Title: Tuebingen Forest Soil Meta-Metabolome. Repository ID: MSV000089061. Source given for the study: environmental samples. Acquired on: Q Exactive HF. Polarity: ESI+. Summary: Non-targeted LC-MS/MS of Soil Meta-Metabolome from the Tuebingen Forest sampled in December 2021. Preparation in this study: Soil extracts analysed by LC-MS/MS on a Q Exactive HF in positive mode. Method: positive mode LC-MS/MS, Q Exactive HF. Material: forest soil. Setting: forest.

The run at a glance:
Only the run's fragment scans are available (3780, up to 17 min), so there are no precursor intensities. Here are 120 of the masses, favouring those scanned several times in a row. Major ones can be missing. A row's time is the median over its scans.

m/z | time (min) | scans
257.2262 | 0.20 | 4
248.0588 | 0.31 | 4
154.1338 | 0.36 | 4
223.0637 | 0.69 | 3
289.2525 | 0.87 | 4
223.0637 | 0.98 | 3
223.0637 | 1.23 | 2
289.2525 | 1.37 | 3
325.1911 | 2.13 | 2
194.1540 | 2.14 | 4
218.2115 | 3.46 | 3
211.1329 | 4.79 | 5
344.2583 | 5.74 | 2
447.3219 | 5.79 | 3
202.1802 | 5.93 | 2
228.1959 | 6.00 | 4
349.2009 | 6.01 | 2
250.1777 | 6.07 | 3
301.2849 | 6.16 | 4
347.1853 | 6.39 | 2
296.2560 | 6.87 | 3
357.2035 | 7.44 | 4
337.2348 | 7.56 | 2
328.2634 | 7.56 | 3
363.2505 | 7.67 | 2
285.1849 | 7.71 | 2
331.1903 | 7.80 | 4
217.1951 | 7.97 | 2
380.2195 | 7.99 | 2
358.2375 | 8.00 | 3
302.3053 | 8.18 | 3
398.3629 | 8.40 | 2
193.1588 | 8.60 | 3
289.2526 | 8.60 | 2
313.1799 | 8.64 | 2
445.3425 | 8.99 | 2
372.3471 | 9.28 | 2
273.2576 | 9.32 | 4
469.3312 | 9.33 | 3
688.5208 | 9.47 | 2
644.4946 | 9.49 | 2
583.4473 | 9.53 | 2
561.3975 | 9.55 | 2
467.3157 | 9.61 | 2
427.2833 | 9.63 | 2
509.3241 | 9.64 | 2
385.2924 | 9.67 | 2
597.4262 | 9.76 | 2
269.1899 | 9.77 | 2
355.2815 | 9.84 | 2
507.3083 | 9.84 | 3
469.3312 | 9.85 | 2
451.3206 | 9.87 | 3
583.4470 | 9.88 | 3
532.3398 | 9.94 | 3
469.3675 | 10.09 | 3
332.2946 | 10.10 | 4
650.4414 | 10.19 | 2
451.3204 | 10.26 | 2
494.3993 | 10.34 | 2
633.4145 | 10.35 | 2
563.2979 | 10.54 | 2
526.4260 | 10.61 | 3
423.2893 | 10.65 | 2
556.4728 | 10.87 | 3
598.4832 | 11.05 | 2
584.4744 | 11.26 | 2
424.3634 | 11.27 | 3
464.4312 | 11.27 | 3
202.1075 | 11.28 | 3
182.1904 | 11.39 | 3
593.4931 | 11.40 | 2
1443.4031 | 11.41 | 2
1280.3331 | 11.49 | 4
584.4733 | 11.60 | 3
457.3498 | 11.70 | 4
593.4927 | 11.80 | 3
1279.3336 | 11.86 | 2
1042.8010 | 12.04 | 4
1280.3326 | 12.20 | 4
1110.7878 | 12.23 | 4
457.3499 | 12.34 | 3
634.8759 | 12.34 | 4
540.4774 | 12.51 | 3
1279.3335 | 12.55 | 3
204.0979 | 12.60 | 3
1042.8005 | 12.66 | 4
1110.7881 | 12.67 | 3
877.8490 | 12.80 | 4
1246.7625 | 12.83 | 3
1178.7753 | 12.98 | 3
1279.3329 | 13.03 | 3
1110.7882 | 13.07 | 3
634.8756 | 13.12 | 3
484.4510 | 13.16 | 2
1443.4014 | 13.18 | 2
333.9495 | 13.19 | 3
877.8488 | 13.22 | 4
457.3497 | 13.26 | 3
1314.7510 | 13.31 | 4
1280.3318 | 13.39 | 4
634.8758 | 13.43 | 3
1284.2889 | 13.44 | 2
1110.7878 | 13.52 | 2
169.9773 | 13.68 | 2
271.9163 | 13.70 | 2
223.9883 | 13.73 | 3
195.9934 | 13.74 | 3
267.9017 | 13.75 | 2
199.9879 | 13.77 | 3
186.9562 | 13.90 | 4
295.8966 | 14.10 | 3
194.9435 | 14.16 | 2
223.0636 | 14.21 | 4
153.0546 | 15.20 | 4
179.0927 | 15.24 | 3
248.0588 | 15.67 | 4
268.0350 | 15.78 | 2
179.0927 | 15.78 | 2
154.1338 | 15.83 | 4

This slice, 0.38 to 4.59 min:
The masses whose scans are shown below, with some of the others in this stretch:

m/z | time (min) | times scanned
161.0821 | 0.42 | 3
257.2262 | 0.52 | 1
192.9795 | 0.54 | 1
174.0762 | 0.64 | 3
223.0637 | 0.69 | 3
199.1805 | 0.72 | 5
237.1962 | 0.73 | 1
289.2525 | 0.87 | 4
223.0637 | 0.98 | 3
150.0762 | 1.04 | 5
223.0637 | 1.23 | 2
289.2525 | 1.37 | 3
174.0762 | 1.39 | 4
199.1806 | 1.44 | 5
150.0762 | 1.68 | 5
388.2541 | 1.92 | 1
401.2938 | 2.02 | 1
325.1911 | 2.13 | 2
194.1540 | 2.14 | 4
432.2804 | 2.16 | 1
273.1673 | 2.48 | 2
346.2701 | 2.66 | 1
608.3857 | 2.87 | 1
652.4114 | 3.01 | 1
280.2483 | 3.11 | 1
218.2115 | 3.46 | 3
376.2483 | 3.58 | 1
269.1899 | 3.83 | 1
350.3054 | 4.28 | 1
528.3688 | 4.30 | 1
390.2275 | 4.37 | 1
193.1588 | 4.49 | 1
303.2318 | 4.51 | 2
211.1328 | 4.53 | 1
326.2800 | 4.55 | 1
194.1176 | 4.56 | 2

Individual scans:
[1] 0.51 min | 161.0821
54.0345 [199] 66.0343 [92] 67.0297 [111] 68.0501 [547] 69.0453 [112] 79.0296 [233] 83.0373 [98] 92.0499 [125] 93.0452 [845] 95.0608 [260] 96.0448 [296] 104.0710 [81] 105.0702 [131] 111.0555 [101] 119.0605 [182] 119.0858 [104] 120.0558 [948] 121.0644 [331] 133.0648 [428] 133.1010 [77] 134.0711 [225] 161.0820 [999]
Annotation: Ion formula C8H9N4+; adduct and structure open. (p = 1.00).
Assigned peaks: m/z 161.0820 precursor | m/z 134.0711 C7H8N3+ (loss of HCN) | m/z 121.0644 C6H7N3+• | m/z 120.0558 C6H6N3+ (loss of C2H3N) | m/z 119.0605 C7H7N2+ (loss of CH2N2) | m/z 95.0608 C5H7N2+ (loss of C3H2N2) | m/z 93.0452 C5H5N2+ (loss of C3H4N2) | m/z 92.0499 C6H6N+ (loss of C2H3N3) | m/z 79.0296 C4H3N2+ (loss of C4H6N2) | m/z 69.0453 C3H5N2+ (loss of C5H4N2) | m/z 68.0501 C4H6N+ (loss of C4H3N3) | m/z 67.0297 C3H3N2+ (loss of C5H6N2) | m/z 66.0343 C4H4N+ (loss of C4H5N3) | m/z 54.0345 C3H4N+ (loss of C5H5N3)

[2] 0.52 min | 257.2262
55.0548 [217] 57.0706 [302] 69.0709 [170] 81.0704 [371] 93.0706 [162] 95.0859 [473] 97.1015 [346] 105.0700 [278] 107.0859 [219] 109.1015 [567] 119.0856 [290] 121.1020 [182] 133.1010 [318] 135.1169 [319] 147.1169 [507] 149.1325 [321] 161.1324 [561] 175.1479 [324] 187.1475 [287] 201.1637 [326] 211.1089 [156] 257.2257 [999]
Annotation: Ion formula C19H29+; adduct and structure open. (p = 1.00).
Assigned peaks: m/z 257.2257 precursor | m/z 201.1637 C15H21+ (loss of C4H8) | m/z 187.1475 C14H19+ (loss of C5H10) | m/z 175.1479 C13H19+ (loss of C6H10) | m/z 161.1324 C12H17+ (loss of C7H12) | m/z 149.1325 C11H17+ (loss of C8H12) | m/z 147.1169 C11H15+ (loss of C8H14) | m/z 135.1169 C10H15+ (loss of C9H14) | m/z 119.0856 C9H11+ (loss of C10H18) | m/z 109.1015 C8H13+ (loss of C11H16) | m/z 107.0859 C8H11+ (loss of C11H18) | m/z 105.0700 C8H9+ (loss of C11H20) | m/z 97.1015 C7H13+ (loss of C12H16) | m/z 95.0859 C7H11+ (loss of C12H18) | m/z 93.0706 C7H9+ (loss of C12H20) | m/z 81.0704 C6H9+ (loss of C13H20) | m/z 69.0709 C5H9+ (loss of C14H20) | m/z 57.0706 C4H9+ | m/z 55.0548 C4H7+
Structure candidates, most likely first: Androstane-3,17-diol, CC12CCC3C(CCC4CC(O)CCC43C)C1CCC2O as [M+H-2H2O]+, p=8% | CC12CCCC1C1CC=C3CC(O)CCC3(C)C1CC2 as [M+H-H2O]+, p=8% | CC12CCCC=C1CCC1C2CCC2(C)C(O)CCC12 as [M+H-H2O]+, p=8% | not listed, p=76%

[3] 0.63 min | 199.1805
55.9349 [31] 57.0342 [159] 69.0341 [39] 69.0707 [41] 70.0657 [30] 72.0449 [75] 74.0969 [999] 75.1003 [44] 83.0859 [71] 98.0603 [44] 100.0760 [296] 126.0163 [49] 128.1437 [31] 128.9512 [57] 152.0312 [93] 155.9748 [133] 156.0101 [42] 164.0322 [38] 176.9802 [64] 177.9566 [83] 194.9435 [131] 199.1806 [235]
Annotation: Likely formula C11H22N2O ([M+H]+, ion C11H23N2O+). (p = 0.93).
Assigned peaks: m/z 199.1806 precursor | m/z 100.0760 C5H10NO+ (loss of C6H13N) | m/z 98.0603 C5H8NO+ (loss of C6H15N) | m/z 83.0859 C6H11+ (loss of C5H12N2O) | m/z 74.0969 C4H12N+ (loss of C7H11NO) | m/z 72.0449 C3H6NO+ (loss of C8H17N) | m/z 69.0707 C5H9+ (loss of C6H14N2O) | m/z 57.0342 C3H5O+ (loss of C8H18N2)
Structure candidates for C11H22N2O [M+H]+, most likely first: 3-cyclohexyl-1,1-diethylurea, CCN(CC)C(=O)NC1CCCCC1, p=45% | not listed, p=55%

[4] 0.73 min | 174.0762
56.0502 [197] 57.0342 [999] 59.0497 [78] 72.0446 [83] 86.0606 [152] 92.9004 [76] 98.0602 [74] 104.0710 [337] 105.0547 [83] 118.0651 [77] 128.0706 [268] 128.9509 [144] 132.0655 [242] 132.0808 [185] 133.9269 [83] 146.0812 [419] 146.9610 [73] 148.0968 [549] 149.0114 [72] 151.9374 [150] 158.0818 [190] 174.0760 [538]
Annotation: Ion formula C7H12NO4+; adduct and structure open. (p = 0.98).
Assigned peaks: m/z 174.0760 precursor | m/z 146.0812 C6H12NO3+ (loss of CO) | m/z 132.0655 C5H10NO3+ (loss of C2H2O) | m/z 128.0706 C6H10NO2+ (loss of CH2O2) | m/z 105.0547 C4H9O3+ (loss of C3H3NO) | m/z 104.0710 C4H10NO2+ (loss of C3H2O2) | m/z 98.0602 C5H8NO+ (loss of C2H4O3) | m/z 86.0606 C4H8NO+ (loss of C3H4O3) | m/z 72.0446 C3H6NO+ (loss of C4H6O3) | m/z 59.0497 C3H7O+ (loss of C4H5NO3) | m/z 57.0342 C3H5O+ (loss of C4H7NO3) | m/z 56.0502 C3H6N+ (loss of C4H6O4)

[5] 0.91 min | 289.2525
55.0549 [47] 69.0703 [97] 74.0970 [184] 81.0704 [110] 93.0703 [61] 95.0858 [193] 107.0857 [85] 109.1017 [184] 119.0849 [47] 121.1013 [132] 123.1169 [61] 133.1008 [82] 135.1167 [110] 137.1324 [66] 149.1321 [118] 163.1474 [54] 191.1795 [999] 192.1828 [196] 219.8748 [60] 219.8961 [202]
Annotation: Ion formula C20H33O+; adduct and structure open. (p = 1.00).
Assigned peaks: m/z 191.1795 C14H23+ (loss of C6H10O) | m/z 163.1474 C12H19+ (loss of C8H14O) | m/z 149.1321 C11H17+ (loss of C9H16O) | m/z 137.1324 C10H17+ (loss of C10H16O) | m/z 135.1167 C10H15+ (loss of C10H18O) | m/z 123.1169 C9H15+ (loss of C11H18O) | m/z 119.0849 C9H11+ (loss of C11H22O) | m/z 109.1017 C8H13+ (loss of C12H20O) | m/z 107.0857 C8H11+ (loss of C12H22O) | m/z 95.0858 C7H11+ (loss of C13H22O) | m/z 93.0703 C7H9+ (loss of C13H24O) | m/z 81.0704 C6H9+ | m/z 69.0703 C5H9+ | m/z 55.0549 C4H7+

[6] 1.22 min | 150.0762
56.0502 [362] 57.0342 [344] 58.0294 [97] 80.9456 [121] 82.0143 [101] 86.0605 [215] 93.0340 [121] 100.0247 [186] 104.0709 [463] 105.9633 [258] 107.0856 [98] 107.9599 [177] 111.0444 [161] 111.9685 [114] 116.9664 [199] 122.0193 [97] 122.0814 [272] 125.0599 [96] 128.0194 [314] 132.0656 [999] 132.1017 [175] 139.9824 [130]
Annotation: Likely formula C5H11NO4 ([M+H]+, ion C5H12NO4+). (p = 0.94).
Assigned peaks: m/z 132.0656 C5H10NO3+ (loss of H2O) | m/z 122.0814 C4H12NO3+ (loss of CO) | m/z 104.0709 C4H10NO2+ (loss of CH2O2) | m/z 86.0605 C4H8NO+ (loss of CH2O2 + H2O) | m/z 58.0294 C2H4NO+ (loss of C3H8O3) | m/z 57.0342 C3H5O+ (loss of C2H7NO3) | m/z 56.0502 C3H6N+ (loss of C2H6O4)

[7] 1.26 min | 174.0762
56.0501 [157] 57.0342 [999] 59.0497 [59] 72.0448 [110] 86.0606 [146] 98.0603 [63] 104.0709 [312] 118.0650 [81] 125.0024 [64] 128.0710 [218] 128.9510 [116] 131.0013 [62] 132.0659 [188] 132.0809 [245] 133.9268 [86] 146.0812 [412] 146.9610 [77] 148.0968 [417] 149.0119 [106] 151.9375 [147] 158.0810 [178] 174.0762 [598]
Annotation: Ion formula C7H12NO4+; adduct and structure open. (p = 0.98).
Assigned peaks: m/z 174.0762 precursor | m/z 146.0812 C6H12NO3+ (loss of CO) | m/z 132.0659 C5H10NO3+ (loss of C2H2O) | m/z 128.0710 C6H10NO2+ (loss of CH2O2) | m/z 104.0709 C4H10NO2+ (loss of C3H2O2) | m/z 98.0603 C5H8NO+ (loss of C2H4O3) | m/z 86.0606 C4H8NO+ (loss of C3H4O3) | m/z 72.0448 C3H6NO+ (loss of C4H6O3) | m/z 59.0497 C3H7O+ (loss of C4H5NO3) | m/z 57.0342 C3H5O+ (loss of C4H7NO3) | m/z 56.0501 C3H6N+ (loss of C4H6O4)

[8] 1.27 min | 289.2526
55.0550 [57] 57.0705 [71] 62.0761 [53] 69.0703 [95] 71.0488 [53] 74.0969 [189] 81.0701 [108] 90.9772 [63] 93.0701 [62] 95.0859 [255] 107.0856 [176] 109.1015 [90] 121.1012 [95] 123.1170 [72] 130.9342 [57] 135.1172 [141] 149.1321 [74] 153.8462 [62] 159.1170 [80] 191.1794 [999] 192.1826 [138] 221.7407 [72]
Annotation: Ion formula C20H33O+; adduct and structure open. (p = 1.00).
Assigned peaks: m/z 191.1794 C14H23+ (loss of C6H10O) | m/z 159.1170 C12H15+ (loss of C8H18O) | m/z 149.1321 C11H17+ (loss of C9H16O) | m/z 135.1172 C10H15+ (loss of C10H18O) | m/z 123.1170 C9H15+ (loss of C11H18O) | m/z 109.1015 C8H13+ (loss of C12H20O) | m/z 107.0856 C8H11+ (loss of C12H22O) | m/z 95.0859 C7H11+ (loss of C13H22O) | m/z 93.0701 C7H9+ (loss of C13H24O) | m/z 81.0701 C6H9+ | m/z 71.0488 C4H7O+ | m/z 69.0703 C5H9+ | m/z 57.0705 C4H9+ | m/z 55.0550 C4H7+

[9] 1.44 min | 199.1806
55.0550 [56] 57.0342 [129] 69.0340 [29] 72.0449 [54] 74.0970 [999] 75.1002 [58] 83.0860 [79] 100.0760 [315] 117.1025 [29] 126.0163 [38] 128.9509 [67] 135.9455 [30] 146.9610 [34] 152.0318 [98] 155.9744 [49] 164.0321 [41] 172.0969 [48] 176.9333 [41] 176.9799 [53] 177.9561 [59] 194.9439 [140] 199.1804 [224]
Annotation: Likely formula C11H22N2O ([M+H]+, ion C11H23N2O+). (p = 0.94).
Assigned peaks: m/z 199.1804 precursor | m/z 100.0760 C5H10NO+ (loss of C6H13N) | m/z 83.0860 C6H11+ (loss of C5H12N2O) | m/z 74.0970 C4H12N+ (loss of C7H11NO) | m/z 72.0449 C3H6NO+ (loss of C8H17N) | m/z 57.0342 C3H5O+ (loss of C8H18N2) | m/z 55.0550 C4H7+ (loss of C7H16N2O)
Structure candidates for C11H22N2O [M+H]+, most likely first: 3-cyclohexyl-1,1-diethylurea, CCN(CC)C(=O)NC1CCCCC1, p=45% | not listed, p=55%

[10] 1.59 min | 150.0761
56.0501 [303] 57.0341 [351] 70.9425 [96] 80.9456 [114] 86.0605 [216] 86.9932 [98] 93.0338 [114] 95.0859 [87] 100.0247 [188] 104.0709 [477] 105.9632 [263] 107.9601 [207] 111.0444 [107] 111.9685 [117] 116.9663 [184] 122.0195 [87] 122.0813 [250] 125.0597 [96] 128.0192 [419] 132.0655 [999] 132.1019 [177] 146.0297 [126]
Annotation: Likely formula C5H11NO4 ([M+H]+, ion C5H12NO4+). (p = 0.94).
Assigned peaks: m/z 132.0655 C5H10NO3+ (loss of H2O) | m/z 122.0813 C4H12NO3+ (loss of CO) | m/z 104.0709 C4H10NO2+ (loss of CH2O2) | m/z 86.0605 C4H8NO+ (loss of CH2O2 + H2O) | m/z 57.0341 C3H5O+ (loss of C2H7NO3) | m/z 56.0501 C3H6N+ (loss of C2H6O4)

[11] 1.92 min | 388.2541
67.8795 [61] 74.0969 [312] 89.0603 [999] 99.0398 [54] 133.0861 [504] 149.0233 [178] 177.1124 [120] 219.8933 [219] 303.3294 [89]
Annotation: Ion formula C16H38NO9+; adduct and structure open. (p = 0.91).
Assigned peaks: m/z 177.1124 C8H17O4+ | m/z 149.0233 C8H5O3+ | m/z 89.0603 C4H9O2+

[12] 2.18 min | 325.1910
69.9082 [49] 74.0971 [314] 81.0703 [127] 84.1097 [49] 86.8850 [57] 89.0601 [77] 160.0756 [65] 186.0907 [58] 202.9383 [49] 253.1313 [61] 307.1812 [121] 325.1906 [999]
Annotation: Ion formula C20H25N2O2+; adduct and structure open. (p = 1.00).
Assigned peaks: m/z 325.1906 precursor | m/z 307.1812 C20H23N2O+ (loss of H2O) | m/z 186.0907 C12H12NO+ (loss of C8H13NO) | m/z 160.0756 C10H10NO+ (loss of C10H15NO) | m/z 81.0703 C6H9+ | m/z 74.0971 C4H12N+

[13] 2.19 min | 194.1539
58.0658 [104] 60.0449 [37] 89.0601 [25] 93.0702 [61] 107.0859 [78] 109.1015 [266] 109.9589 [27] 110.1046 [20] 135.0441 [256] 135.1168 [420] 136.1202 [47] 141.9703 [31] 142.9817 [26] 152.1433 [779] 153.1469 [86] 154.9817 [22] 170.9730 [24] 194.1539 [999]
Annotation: Ion formula C12H20NO+; adduct and structure open. (p = 0.96).
Assigned peaks: m/z 194.1539 precursor | m/z 152.1433 C10H18N+ (loss of C2H2O) | m/z 135.1168 C10H15+ (loss of C2H5NO) | m/z 109.1015 C8H13+ (loss of C4H7NO) | m/z 107.0859 C8H11+ (loss of C4H9NO) | m/z 93.0702 C7H9+ (loss of C5H11NO) | m/z 60.0449 C2H6NO+ (loss of C10H14) | m/z 58.0658 C3H8N+ (loss of C9H12O)

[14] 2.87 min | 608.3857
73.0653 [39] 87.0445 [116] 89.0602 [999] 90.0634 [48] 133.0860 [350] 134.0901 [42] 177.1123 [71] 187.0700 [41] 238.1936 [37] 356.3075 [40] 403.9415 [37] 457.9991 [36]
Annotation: Formula C26H54O14, ion [M+NH4]+. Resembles HO-PEG13-OH (OCCOCCOCCOCCOCCOCCOCCOCCOCCOCCOCCOCCOCCO) but not peak for peak; possibly an isomer.
Assigned peaks: m/z 177.1123 C8H17O4+ | m/z 89.0602 C4H9O2+ | m/z 87.0445 C4H7O2+ | m/z 73.0653 C4H9O+

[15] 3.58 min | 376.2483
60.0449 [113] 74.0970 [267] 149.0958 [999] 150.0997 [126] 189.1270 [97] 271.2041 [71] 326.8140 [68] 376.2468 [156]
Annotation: Ion formula C22H34NO4+; adduct and structure open. (p = 0.97).
Assigned peaks: m/z 376.2468 precursor | m/z 189.1270 C13H17O+ (loss of C9H17NO3) | m/z 149.0958 C10H13O+ | m/z 74.0970 C4H12N+ | m/z 60.0449 C2H6NO+

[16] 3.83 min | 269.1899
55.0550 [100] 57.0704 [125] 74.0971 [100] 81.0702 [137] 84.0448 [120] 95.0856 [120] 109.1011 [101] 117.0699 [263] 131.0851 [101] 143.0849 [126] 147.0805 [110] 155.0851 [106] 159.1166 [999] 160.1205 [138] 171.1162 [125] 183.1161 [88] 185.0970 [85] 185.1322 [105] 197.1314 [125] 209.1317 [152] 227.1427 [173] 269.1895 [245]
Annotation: Ion formula C19H25O+; adduct and structure open. (p = 1.00). Likely class: Prenol lipids.
Assigned peaks: m/z 269.1895 precursor | m/z 227.1427 C16H19O+ (loss of C3H6) | m/z 209.1317 C16H17+ (loss of C3H8O) | m/z 185.1322 C14H17+ (loss of C5H8O) | m/z 185.0970 C13H13O+ (loss of C6H12) | m/z 183.1161 C14H15+ (loss of C5H10O) | m/z 171.1162 C13H15+ (loss of C6H10O) | m/z 159.1166 C12H15+ (loss of C7H10O) | m/z 155.0851 C12H11+ (loss of C7H14O) | m/z 147.0805 C10H11O+ (loss of C9H14) | m/z 143.0849 C11H11+ (loss of C8H14O) | m/z 131.0851 C10H11+ (loss of C9H14O) | m/z 117.0699 C9H9+ (loss of C10H16O) | m/z 109.1011 C8H13+ (loss of C11H12O) | m/z 95.0856 C7H11+ (loss of C12H14O) | m/z 81.0702 C6H9+ (loss of C13H16O) | m/z 57.0704 C4H9+ | m/z 55.0550 C4H7+
Structure candidates for C19H24O [M+H]+, most likely first: CC(C)c1ccc2c(c1)CCC1C(C=O)=CCCC21C, p=13% | C=C1C(=O)CCC2(C)c3ccc(C(C)C)cc3CCC12, p=7% | not listed, p=80%

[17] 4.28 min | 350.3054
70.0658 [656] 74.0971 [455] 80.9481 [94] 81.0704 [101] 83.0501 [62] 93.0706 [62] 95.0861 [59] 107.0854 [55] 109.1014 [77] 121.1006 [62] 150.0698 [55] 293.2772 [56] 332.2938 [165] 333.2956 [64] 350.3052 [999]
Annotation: Ion formula C22H40NO2+; adduct and structure open. (p = 0.99).
Assigned peaks: m/z 350.3052 precursor | m/z 109.1014 C8H13+ | m/z 107.0854 C8H11+ | m/z 95.0861 C7H11+ | m/z 93.0706 C7H9+ | m/z 83.0501 C5H7O+ | m/z 81.0704 C6H9+ | m/z 74.0971 C4H12N+ | m/z 70.0658 C4H8N+

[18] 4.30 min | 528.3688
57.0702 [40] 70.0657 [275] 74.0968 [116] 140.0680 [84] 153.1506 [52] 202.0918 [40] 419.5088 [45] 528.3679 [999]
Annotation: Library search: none. No confident formula. Low-mass fragments fit 74.0968 C4H12N+, 57.0702 C4H9+.

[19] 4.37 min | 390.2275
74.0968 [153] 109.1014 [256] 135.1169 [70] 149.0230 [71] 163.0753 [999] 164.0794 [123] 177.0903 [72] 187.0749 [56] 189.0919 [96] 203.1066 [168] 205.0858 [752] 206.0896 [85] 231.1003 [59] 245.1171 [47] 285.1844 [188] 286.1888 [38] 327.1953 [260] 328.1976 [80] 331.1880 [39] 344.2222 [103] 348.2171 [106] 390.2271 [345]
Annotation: Ion formula C22H32NO5+; adduct and structure open. (p = 0.93).
Assigned peaks: m/z 390.2271 precursor | m/z 348.2171 C20H30NO4+ (loss of C2H2O) | m/z 344.2222 C21H30NO3+ (loss of CH2O2) | m/z 327.1953 C21H27O3+ (loss of CH5NO2) | m/z 285.1844 C19H25O2+ (loss of C3H7NO3) | m/z 245.1171 C15H17O3+ (loss of C7H15NO2) | m/z 205.0858 C12H13O3+ (loss of C10H19NO2) | m/z 203.1066 C13H15O2+ (loss of C9H17NO3) | m/z 189.0919 C12H13O2+ | m/z 187.0749 C12H11O2+ | m/z 177.0903 C11H13O2+ | m/z 163.0753 C10H11O2+ | m/z 149.0230 C8H5O3+ | m/z 135.1169 C10H15+ | m/z 109.1014 C8H13+

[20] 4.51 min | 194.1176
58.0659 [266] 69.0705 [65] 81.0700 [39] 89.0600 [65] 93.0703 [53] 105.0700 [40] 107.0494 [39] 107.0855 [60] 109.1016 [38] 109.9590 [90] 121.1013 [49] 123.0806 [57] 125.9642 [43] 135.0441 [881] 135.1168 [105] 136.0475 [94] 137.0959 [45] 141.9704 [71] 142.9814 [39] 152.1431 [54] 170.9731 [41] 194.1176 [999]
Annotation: Ion formula C11H16NO2+; adduct and structure open. (p = 0.99).
Assigned peaks: m/z 194.1176 precursor | m/z 137.0959 C9H13O+ (loss of C2H3NO) | m/z 135.1168 C10H15+ (loss of CHNO2) | m/z 135.0441 C8H7O2+ (loss of C3H9N) | m/z 123.0806 C8H11O+ (loss of C3H5NO) | m/z 109.1016 C8H13+ (loss of C3H3NO2) | m/z 107.0855 C8H11+ (loss of C3H5NO2) | m/z 107.0494 C7H7O+ (loss of C4H9NO) | m/z 105.0700 C8H9+ (loss of C3H7NO2) | m/z 93.0703 C7H9+ (loss of C4H7NO2) | m/z 81.0700 C6H9+ (loss of C5H7NO2) | m/z 69.0705 C5H9+ (loss of C6H7NO2) | m/z 58.0659 C3H8N+ (loss of C8H8O2)
Structure candidates for C11H16NO2 [M]+, most likely first: (4-carboxyphenyl)methyl-trimethylazanium, C[N+](C)(C)Cc1ccc(C(=O)O)cc1, p=28% | (3-carboxyphenyl)methyl-trimethylazanium, C[N+](C)(C)Cc1cccc(C(=O)O)c1, p=21% | not listed, p=51%

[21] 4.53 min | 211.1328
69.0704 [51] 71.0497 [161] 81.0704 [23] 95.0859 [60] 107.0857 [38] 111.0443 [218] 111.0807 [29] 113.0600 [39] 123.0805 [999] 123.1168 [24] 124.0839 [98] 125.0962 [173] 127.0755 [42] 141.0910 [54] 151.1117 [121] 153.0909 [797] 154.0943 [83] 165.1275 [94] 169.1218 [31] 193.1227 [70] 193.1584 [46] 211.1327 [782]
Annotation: Ion formula C12H19O3+; adduct and structure open. (p = 1.00).
Assigned peaks: m/z 211.1327 precursor | m/z 193.1227 C12H17O2+ (loss of H2O) | m/z 165.1275 C11H17O+ (loss of CH2O2) | m/z 153.0909 C9H13O2+ (loss of C3H6O) | m/z 151.1117 C10H15O+ (loss of C2H4O2) | m/z 141.0910 C8H13O2+ (loss of C4H6O) | m/z 127.0755 C7H11O2+ (loss of C5H8O) | m/z 125.0962 C8H13O+ (loss of C4H6O2) | m/z 123.0805 C8H11O+ (loss of C4H8O2) | m/z 111.0443 C6H7O2+ (loss of C6H12O) | m/z 95.0859 C7H11+ (loss of C5H8O3) | m/z 71.0497 C4H7O+ (loss of C8H12O2) | m/z 69.0704 C5H9+ (loss of C7H10O3)

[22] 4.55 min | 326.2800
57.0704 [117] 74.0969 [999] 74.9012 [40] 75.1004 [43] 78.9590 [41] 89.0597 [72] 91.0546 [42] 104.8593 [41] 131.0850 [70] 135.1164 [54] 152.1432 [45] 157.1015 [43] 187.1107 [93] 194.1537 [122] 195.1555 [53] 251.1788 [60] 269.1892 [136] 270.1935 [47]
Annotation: Ion formula C18H36N3O2+; adduct and structure open. (p = 0.96).
Assigned peaks: m/z 194.1537 C12H20NO+ (loss of C6H16N2O) | m/z 157.1015 C12H13+ | m/z 152.1432 C10H18N+ (loss of C8H18N2O2) | m/z 135.1164 C10H15+ (loss of C8H21N3O2) | m/z 131.0850 C10H11+ | m/z 91.0546 C7H7+ | m/z 74.0969 C4H12N+ | m/z 57.0704 C4H9+

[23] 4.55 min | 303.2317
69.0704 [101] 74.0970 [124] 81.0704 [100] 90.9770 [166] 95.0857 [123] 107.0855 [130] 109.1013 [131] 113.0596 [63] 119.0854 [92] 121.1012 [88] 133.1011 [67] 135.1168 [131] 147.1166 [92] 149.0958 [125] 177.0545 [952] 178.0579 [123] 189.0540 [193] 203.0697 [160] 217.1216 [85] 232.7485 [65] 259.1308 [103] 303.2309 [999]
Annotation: Best ion formula, uncertain: C20H31O2+.

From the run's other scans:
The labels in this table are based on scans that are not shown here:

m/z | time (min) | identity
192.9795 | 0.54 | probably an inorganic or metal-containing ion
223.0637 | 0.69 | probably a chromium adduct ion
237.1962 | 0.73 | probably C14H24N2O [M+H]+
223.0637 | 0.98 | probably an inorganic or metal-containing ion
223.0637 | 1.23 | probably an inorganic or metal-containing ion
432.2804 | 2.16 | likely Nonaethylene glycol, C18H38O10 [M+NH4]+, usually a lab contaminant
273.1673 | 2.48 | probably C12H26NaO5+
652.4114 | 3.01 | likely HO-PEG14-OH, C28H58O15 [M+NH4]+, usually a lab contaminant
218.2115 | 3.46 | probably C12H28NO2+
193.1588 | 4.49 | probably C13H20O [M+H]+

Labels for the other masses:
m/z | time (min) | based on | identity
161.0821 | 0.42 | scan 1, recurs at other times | C8H9N4+ (perhaps background, or a peak's tail)
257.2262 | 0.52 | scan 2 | C19H29+
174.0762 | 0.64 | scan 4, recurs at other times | C7H12NO4+ (perhaps background, or a peak's tail)
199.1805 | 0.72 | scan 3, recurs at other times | probably C11H22N2O [M+H]+ (perhaps background, or a peak's tail)
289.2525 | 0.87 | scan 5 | C20H33O+
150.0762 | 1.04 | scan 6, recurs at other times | probably C5H11NO4 [M+H]+ (perhaps background, or a peak's tail)
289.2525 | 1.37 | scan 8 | C20H33O+
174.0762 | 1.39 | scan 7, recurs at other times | C7H12NO4+ (perhaps background, or a peak's tail)
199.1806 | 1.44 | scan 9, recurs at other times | probably C11H22N2O [M+H]+ (perhaps background, or a peak's tail)
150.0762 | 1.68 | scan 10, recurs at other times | probably C5H11NO4 [M+H]+ (perhaps background, or a peak's tail)
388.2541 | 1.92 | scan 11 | C16H38NO9+
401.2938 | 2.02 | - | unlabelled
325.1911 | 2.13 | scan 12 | C20H25N2O2+
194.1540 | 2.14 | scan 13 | C12H20NO+
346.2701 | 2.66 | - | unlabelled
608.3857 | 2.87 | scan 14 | tentatively HO-PEG13-OH or an isomer, C26H54O14 [M+NH4]+, usually a lab contaminant
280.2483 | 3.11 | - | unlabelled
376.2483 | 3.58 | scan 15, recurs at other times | C22H34NO4+ (perhaps background, or a peak's tail)
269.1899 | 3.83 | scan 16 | C19H25O+
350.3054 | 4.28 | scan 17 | C22H40NO2+
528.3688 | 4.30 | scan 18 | unlabelled
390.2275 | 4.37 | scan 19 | C22H32NO5+
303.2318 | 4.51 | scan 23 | tentatively C20H31O2+
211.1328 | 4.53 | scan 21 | C12H19O3+
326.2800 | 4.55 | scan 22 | C18H36N3O2+
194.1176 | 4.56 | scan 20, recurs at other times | C11H16NO2+ (perhaps background, or a peak's tail)